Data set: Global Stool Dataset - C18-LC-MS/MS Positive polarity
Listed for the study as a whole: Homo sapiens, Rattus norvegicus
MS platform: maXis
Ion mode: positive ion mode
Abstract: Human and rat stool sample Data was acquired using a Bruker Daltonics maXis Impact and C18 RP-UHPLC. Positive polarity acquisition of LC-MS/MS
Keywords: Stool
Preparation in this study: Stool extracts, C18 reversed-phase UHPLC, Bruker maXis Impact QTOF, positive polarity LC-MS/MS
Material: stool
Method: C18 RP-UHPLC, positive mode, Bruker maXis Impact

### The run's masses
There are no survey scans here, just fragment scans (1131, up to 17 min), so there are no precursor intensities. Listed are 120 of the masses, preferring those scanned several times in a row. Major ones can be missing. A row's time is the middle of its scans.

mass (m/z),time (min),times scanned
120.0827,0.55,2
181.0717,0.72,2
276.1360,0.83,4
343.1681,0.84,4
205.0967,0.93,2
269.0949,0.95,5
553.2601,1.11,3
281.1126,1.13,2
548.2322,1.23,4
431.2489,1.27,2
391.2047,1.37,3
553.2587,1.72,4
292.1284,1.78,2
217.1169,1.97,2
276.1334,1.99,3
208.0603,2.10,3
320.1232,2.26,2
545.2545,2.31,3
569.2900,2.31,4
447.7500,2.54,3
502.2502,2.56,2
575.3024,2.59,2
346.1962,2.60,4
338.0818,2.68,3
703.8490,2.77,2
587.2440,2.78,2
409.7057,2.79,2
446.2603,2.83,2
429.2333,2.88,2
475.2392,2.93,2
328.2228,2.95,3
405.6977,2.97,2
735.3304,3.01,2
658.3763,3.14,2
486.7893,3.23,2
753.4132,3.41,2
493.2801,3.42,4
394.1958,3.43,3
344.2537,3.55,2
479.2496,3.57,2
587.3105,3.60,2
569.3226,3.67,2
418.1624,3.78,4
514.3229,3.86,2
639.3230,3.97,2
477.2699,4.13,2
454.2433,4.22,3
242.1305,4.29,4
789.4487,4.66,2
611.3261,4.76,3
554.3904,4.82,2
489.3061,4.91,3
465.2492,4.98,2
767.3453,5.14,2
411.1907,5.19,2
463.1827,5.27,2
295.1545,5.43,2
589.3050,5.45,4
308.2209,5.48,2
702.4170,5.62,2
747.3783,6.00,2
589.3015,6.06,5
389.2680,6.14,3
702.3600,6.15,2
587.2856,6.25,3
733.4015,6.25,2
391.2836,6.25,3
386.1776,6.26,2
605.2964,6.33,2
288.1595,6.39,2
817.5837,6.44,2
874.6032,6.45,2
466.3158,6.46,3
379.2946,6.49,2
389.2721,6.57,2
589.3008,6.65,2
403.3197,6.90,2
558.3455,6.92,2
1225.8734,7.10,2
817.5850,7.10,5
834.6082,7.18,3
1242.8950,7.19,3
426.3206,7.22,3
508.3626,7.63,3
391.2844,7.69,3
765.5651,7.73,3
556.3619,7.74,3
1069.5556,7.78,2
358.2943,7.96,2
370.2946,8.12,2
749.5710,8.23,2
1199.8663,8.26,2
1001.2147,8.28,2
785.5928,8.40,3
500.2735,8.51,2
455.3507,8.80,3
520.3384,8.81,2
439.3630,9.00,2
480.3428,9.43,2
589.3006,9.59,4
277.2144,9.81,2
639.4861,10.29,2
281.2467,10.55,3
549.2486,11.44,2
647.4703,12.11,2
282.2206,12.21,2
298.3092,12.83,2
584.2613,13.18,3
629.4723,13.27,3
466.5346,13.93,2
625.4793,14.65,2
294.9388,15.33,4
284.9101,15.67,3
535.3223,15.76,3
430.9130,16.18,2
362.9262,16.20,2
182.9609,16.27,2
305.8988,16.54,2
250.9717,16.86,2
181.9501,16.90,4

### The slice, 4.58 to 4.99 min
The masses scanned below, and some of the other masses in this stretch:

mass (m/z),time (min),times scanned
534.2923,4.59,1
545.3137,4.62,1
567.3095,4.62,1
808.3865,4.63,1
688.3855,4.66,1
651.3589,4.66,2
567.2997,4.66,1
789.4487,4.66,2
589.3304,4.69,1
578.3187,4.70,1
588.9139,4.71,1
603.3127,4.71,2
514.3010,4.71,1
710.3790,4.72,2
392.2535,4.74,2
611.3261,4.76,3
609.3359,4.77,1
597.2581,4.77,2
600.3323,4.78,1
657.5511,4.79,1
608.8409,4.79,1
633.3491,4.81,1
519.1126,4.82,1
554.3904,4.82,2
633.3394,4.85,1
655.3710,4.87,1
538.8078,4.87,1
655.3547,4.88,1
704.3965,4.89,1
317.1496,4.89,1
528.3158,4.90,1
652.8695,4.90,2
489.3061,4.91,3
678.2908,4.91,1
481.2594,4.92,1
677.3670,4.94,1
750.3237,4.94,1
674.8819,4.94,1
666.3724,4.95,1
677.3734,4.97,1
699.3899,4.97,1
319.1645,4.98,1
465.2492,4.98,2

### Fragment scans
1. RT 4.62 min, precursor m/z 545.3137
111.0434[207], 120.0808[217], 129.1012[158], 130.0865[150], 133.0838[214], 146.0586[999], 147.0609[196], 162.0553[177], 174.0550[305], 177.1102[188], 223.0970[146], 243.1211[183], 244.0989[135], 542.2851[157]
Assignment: Low-mass fragments fit 130.0865 C6H12NO2+, 120.0808 C8H10N+. Often a marker: 120.0808 (phenylalanine immonium); isomers are possible.

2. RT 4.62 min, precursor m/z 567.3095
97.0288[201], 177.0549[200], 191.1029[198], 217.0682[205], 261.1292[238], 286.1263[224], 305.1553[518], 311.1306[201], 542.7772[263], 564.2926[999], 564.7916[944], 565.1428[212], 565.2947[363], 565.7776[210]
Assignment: Low-mass fragments fit 97.0288 C5H5O2+.

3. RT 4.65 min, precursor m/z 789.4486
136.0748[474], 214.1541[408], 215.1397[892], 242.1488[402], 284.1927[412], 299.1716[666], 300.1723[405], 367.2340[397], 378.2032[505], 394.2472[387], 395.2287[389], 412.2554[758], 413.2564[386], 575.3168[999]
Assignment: Ion C38H61N8O10+, likely [M+H]+ of C38H60N8O10; structure open. Confidence 0.77.
Annotated peaks:
  394.2472 C24H32N3O2+
  300.1723 C22H22N+
  284.1927 C9H26N5O5+
  242.1488 C11H20N3O3+
  215.1397 C10H19N2O3+
  214.1541 C10H20N3O2+
  136.0748 C8H10NO+

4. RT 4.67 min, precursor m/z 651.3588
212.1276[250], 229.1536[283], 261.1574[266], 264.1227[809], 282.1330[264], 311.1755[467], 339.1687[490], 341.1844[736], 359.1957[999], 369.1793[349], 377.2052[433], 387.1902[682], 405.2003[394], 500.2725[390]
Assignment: Ion C32H51N4O10+, likely [M+H]+ of C32H50N4O10; structure open. Confidence 0.93.
Chance of each structure for C32H50N4O10 [M+H]+:
  0.18 CC(C)CC(NC(=O)C(Cc1ccccc1)NCC(=O)C(O)C(O)C(O)CO)C(=O)NC(CC(C)C)C(=O)N1CCCC1C(=O)O (in silico)
  0.82 something else
Annotated peaks:
  500.2725 C27H38N3O6+
  405.2003 C21H29N2O6+
  387.1902 C21H27N2O5+
  377.2052 C20H29N2O5+
  369.1793 C21H25N2O4+
  359.1957 C20H27N2O4+
  341.1844 C20H25N2O3+
  339.1687 C20H23N2O3+
  311.1755 C19H23N2O2+
  282.1330 C14H20NO5+
  264.1227 C14H18NO4+
  261.1574 C15H21N2O2+
  229.1536 C11H21N2O3+
  212.1276 C11H18NO3+

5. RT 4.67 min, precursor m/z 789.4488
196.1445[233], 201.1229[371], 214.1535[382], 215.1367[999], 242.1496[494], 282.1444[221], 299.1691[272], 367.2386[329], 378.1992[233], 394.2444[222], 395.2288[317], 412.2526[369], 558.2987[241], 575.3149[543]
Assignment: Ion C38H61N8O10+, likely [M+H]+ of C38H60N8O10; structure open. Confidence 0.76.
Annotated peaks:
  242.1496 C11H20N3O3+
  214.1535 C10H20N3O2+
  201.1229 C9H17N2O3+
  196.1445 C10H18N3O+

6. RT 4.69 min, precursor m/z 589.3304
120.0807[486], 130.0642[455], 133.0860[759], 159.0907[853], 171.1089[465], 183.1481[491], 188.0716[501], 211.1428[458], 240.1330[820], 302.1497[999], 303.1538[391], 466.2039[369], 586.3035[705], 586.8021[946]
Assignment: Low-mass fragments fit 159.0907 C10H11N2+, 133.0860 C6H13O3+, 130.0642 C9H8N+, 120.0807 C8H10N+. Often a marker: 159.0907 (tryptophan immonium), 133.0860 (polyethylene glycol unit), 130.0642 (indole methylene); isomers are possible.

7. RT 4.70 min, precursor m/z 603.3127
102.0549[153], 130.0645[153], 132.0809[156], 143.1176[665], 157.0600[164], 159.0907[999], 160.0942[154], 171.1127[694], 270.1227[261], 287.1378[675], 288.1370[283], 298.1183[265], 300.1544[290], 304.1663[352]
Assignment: Ion C29H43N6O8+, likely [M+H]+ of C29H42N6O8; structure open. Confidence 0.98.
Annotated peaks:
  300.1544 C13H22N3O5+
  298.1183 C16H16N3O3+
  288.1370 C20H18NO+
  287.1378 C16H19N2O3+
  270.1227 C15H16N3O2+
  171.1127 C8H15N2O2+
  159.0907 C10H11N2+
  157.0600 C6H9N2O3+
  143.1176 C7H15N2O+
  132.0809 C9H10N+
  130.0645 C9H8N+
  102.0549 C4H8NO2+

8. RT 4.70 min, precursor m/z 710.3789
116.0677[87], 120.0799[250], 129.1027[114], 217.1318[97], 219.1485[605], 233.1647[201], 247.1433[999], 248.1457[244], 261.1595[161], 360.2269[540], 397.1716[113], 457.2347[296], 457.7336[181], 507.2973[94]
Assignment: Level 4: C40H48FN7O4 | [M+H]+.
Annotated peaks:
  397.1716 C26H22FN2O+
  217.1318 C13H17N2O+
  129.1027 C6H13N2O+
  120.0799 C8H10N+

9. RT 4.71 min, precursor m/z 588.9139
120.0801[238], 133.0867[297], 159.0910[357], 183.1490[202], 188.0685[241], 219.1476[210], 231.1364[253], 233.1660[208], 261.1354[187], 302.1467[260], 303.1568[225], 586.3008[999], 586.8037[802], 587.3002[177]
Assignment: Low-mass fragments fit 159.0910 C10H11N2+, 120.0801 C8H10N+. Often a marker: 159.0910 (tryptophan immonium), 120.0801 (phenylalanine immonium); isomers are possible.

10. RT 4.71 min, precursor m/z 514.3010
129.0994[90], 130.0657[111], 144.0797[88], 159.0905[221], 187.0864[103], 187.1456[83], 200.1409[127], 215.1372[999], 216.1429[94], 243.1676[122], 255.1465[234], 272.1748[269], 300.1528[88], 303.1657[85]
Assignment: Low-mass fragments fit 159.0905 C10H11N2+, 144.0797 C10H10N+, 130.0657 C9H8N+. Often a marker: 159.0905 (tryptophan immonium); isomers are possible.

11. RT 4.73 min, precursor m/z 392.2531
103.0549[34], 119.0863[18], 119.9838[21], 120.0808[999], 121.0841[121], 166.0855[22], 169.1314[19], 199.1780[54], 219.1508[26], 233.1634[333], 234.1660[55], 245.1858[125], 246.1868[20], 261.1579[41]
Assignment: [M+H]+ of C21H33N3O4; a weak lead is Phe-Leu-Leu, CC(C)CC(NC(=O)C(CC(C)C)NC(=O)C(N)Cc1ccccc1)C(=O)O or something close to it. Confidence 0.52.
Chance of each structure for C21H33N3O4 [M+H]+:
  0.34 Phe-Leu-Leu, CC(C)CC(NC(=O)C(CC(C)C)NC(=O)C(N)Cc1ccccc1)C(=O)O
  0.14 Phe-Leu-Ile, CCC(C)C(NC(=O)C(CC(C)C)NC(=O)C(N)Cc1ccccc1)C(=O)O
  0.08 Phe-Ile-Leu, CCC(C)C(NC(=O)C(N)Cc1ccccc1)C(=O)NC(CC(C)C)C(=O)O
  0.05 Phe-Ile-Ile, CCC(C)C(NC(=O)C(NC(=O)C(N)Cc1ccccc1)C(C)CC)C(=O)O
  0.39 something else
Annotated peaks:
  261.1579 C15H21N2O2+
  245.1858 C12H25N2O3+
  233.1634 C14H21N2O+
  120.0808 C8H10N+

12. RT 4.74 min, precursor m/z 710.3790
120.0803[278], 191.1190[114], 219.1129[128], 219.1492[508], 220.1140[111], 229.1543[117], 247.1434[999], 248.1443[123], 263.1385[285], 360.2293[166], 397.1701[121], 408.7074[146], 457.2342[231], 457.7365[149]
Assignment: Low-mass fragments fit 120.0803 C8H10N+. Often a marker: 120.0803 (phenylalanine immonium); isomers are possible.

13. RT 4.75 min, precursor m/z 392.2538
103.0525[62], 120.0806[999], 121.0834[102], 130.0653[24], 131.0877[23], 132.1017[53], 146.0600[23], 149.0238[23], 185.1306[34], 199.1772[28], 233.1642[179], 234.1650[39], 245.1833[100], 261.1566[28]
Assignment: [M+H]+ of C21H33N3O4; a weak lead is Phe-Ile-Leu, CCC(C)C(NC(=O)C(N)Cc1ccccc1)C(=O)NC(CC(C)C)C(=O)O or something close to it. Confidence 0.52.
Annotated peaks:
  233.1642 C14H21N2O+
  132.1017 C6H14NO2+
  120.0806 C8H10N+

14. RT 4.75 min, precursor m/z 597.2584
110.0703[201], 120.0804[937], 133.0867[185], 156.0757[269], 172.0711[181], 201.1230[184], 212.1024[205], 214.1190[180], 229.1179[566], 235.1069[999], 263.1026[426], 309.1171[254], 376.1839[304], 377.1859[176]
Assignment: Low-mass fragments fit 156.0757 C6H10N3O2+, 120.0804 C8H10N+, 110.0703 C5H8N3+. Often a marker: 120.0804 (phenylalanine immonium), 110.0703 (histidine immonium); isomers are possible.

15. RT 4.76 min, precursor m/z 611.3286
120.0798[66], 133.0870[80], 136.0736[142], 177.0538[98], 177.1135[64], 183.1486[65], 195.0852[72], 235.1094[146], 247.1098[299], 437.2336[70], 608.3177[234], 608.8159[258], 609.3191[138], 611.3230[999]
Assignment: Low-mass fragments fit 120.0798 C8H10N+. Often a marker: 120.0798 (phenylalanine immonium); isomers are possible.

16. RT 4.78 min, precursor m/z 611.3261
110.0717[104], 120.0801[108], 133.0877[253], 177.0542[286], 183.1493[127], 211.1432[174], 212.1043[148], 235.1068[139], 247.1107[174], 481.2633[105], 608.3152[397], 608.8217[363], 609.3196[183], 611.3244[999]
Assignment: Low-mass fragments fit 120.0801 C8H10N+. Often a marker: 120.0801 (phenylalanine immonium); isomers are possible.

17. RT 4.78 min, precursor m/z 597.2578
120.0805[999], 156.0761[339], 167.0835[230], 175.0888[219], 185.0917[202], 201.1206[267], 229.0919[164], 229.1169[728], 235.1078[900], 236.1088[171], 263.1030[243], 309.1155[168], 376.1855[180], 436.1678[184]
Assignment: Low-mass fragments fit 120.0805 C8H10N+. Often a marker: 120.0805 (phenylalanine immonium); isomers are possible.

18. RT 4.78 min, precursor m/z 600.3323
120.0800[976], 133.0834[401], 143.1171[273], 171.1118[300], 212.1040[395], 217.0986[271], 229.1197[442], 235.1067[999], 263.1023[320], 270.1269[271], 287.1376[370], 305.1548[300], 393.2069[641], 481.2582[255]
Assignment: Low-mass fragments fit 120.0800 C8H10N+. Often a marker: 120.0800 (phenylalanine immonium); isomers are possible.

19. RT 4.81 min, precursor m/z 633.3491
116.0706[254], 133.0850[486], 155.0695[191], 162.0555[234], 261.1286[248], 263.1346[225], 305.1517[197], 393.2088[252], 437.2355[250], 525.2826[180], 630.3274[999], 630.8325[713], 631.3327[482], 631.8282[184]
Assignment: Low-mass fragments fit 116.0706 C5H10NO2+.

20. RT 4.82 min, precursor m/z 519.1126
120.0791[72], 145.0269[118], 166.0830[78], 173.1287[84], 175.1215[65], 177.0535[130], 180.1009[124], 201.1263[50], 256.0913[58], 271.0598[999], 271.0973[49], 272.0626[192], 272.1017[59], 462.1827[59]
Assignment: Tentative composition C24H23O13+. Confidence 0.80.
Annotated peaks:
  271.0973 C16H15O4+
  271.0598 C15H11O5+
  201.1263 C14H17O+
  177.0535 C10H9O3+
  145.0269 C9H5O2+

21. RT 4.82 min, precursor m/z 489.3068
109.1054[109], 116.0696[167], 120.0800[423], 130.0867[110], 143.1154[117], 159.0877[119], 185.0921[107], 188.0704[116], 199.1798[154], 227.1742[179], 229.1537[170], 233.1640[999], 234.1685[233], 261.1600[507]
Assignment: Ion C26H41N4O5+, likely [M+H]+ of C26H40N4O5; structure open. Confidence 0.73.
Annotated peaks:
  261.1600 C15H21N2O2+
  233.1640 C14H21N2O+
  229.1537 C11H21N2O3+
  227.1742 C12H23N2O2+
  199.1798 C11H23N2O+
  188.0704 C11H10NO2+
  185.0921 C8H13N2O3+
  159.0877 C5H11N4O2+
  130.0867 C6H12NO2+
  120.0800 C8H10N+
  116.0696 C5H10NO2+

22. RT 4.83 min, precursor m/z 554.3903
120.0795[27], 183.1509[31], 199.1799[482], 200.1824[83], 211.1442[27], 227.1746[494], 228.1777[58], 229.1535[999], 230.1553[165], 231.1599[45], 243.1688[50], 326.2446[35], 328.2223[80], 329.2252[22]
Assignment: Ion C28H52N5O6+, likely [M+H]+ of C28H51N5O6; structure open. Confidence 0.96.
Annotated peaks:
  328.2223 C16H30N3O4+
  243.1688 C12H23N2O3+
  229.1535 C11H21N2O3+
  227.1746 C12H23N2O2+
  199.1799 C11H23N2O+

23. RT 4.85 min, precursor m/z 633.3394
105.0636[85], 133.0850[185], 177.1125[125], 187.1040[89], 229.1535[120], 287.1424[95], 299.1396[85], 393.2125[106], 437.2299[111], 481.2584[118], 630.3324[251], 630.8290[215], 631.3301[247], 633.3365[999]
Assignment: Not annotated.

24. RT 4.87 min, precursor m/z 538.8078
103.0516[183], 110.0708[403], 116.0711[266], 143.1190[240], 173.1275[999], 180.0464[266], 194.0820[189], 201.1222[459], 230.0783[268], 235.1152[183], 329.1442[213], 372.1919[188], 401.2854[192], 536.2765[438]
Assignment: Low-mass fragments fit 116.0711 C5H10NO2+.

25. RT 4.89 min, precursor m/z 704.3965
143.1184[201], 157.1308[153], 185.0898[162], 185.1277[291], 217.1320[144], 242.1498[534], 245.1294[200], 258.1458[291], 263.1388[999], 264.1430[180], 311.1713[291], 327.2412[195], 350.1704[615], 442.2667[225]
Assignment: Ion C34H54N7O9+, likely [M+H]+ of C34H53N7O9; structure open. Confidence 0.94.
Annotated peaks:
  327.2412 C21H31N2O+
  311.1713 C14H23N4O4+
  263.1388 C14H19N2O3+
  245.1294 C14H17N2O2+
  242.1498 C11H20N3O3+
  217.1320 C13H17N2O+
  185.1277 C9H17N2O2+
  185.0898 C6H11N5O2+•
  143.1184 C7H15N2O+

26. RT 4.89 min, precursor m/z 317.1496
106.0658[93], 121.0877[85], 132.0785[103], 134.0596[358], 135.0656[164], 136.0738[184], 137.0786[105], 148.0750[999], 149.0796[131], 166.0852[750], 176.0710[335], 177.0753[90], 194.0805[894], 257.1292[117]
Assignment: Ion C17H21N2O4+, likely [M+H]+ of C17H20N2O4; structure open. Confidence 0.83.
Chance of each structure for C17H20N2O4 [M+H]+:
  0.13 Cc1c(C=O)[nH]c(Cc2[nH]c(C=O)c(C)c2CCC(=O)O)c1C (in silico)
  0.03 Cc1c(C=O)[nH]c(Cc2[nH]c(C=O)c(CCC(=O)O)c2C)c1C (in silico)
  0.84 something else
Annotated peaks:
  257.1292 C15H17N2O2+ loss of C2H4O2
  194.0805 C10H12NO3+
  176.0710 C10H10NO2+
  166.0852 C9H12NO2+
  148.0750 C9H10NO+
  134.0596 C8H8NO+
  106.0658 C7H8N+

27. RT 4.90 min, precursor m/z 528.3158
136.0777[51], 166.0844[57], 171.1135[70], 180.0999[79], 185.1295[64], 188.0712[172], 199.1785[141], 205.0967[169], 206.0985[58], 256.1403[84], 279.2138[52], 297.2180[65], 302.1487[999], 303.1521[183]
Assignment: Ion C28H42N5O5+, likely [M+H]+ of C28H41N5O5; structure open. A better scan would help confirm this. Confidence 0.84.
Annotated peaks:
  302.1487 C16H20N3O3+
  297.2180 C16H29N2O3+
  256.1403 C10H18N5O3+
  205.0967 C11H13N2O2+
  188.0712 C11H10NO2+
  171.1135 C8H15N2O2+

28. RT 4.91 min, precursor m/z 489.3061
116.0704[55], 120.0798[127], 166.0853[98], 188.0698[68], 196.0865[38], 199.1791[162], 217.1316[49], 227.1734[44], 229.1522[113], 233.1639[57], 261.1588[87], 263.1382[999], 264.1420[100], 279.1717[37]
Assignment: Ion C26H41N4O5+, likely [M+H]+ of C26H40N4O5; structure open. Confidence 0.80.
Annotated peaks:
  263.1382 C14H19N2O3+
  261.1588 C15H21N2O2+
  233.1639 C14H21N2O+
  227.1734 C12H23N2O2+
  217.1316 C13H17N2O+
  199.1791 C11H23N2O+
  188.0698 C11H10NO2+
  166.0853 C9H12NO2+
  120.0798 C8H10N+
  116.0704 C5H10NO2+

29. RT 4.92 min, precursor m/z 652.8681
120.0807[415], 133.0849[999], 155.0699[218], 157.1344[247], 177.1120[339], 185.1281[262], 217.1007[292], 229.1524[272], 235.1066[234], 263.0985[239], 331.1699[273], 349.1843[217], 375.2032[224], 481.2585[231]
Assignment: Low-mass fragments fit 120.0807 C8H10N+. Often a marker: 120.0807 (phenylalanine immonium); isomers are possible.

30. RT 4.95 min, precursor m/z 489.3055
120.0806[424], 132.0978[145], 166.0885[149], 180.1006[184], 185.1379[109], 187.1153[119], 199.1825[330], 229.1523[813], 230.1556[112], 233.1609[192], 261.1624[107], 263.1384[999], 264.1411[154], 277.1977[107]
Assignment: Ion C26H41N4O5+, likely [M+H]+ of C26H40N4O5; structure open. A better scan would help confirm this. Confidence 0.74.
Annotated peaks:
  263.1384 C14H19N2O3+
  261.1624 C20H21+
  233.1609 C9H21N4O3+
  185.1379 C8H17N4O+
  180.1006 C10H14NO2+
  120.0806 C8H10N+

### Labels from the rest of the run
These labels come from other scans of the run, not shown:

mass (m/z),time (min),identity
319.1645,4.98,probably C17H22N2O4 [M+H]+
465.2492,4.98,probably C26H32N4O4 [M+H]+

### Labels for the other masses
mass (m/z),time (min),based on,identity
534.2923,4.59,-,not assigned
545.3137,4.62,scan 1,not assigned
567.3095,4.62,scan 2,not assigned
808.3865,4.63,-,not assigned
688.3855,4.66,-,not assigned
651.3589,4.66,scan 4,probably C32H50N4O10 [M+H]+
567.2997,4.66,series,"likely a PEG-type polymer or detergent, one of a series 44.026 Da apart in neutral mass"
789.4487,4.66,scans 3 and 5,probably C38H60N8O10 [M+H]+
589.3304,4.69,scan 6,not assigned
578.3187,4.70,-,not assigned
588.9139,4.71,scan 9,not assigned
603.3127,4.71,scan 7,probably C29H42N6O8 [M+H]+
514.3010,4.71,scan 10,not assigned
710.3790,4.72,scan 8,probably C40H48FN7O4 [M+H]+
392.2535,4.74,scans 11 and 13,"tentatively Phe-Leu-Leu or an isomer, C21H33N3O4 [M+H]+"
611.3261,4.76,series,"likely a PEG-type polymer or detergent, one of a series 44.026 Da apart in neutral mass"
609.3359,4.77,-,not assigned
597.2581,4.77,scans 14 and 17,not assigned
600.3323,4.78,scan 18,not assigned
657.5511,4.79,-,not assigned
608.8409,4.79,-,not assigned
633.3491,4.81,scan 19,not assigned
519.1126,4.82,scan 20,tentatively C24H23O13+
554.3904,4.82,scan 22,probably C28H51N5O6 [M+H]+
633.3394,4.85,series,"likely a PEG-type polymer or detergent, one of a series 44.026 Da apart in neutral mass"
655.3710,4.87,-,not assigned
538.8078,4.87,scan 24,not assigned
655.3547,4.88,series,"likely a PEG-type polymer or detergent, one of a series 44.026 Da apart in neutral mass"
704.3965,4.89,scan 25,probably C34H53N7O9 [M+H]+
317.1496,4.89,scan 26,probably C17H20N2O4 [M+H]+
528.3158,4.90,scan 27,probably C28H41N5O5 [M+H]+
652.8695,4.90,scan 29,not assigned
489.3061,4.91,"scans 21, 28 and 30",probably C26H40N4O5 [M+H]+
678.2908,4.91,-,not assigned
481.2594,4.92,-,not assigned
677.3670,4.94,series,"likely a PEG-type polymer or detergent, one of a series 44.026 Da apart in neutral mass"
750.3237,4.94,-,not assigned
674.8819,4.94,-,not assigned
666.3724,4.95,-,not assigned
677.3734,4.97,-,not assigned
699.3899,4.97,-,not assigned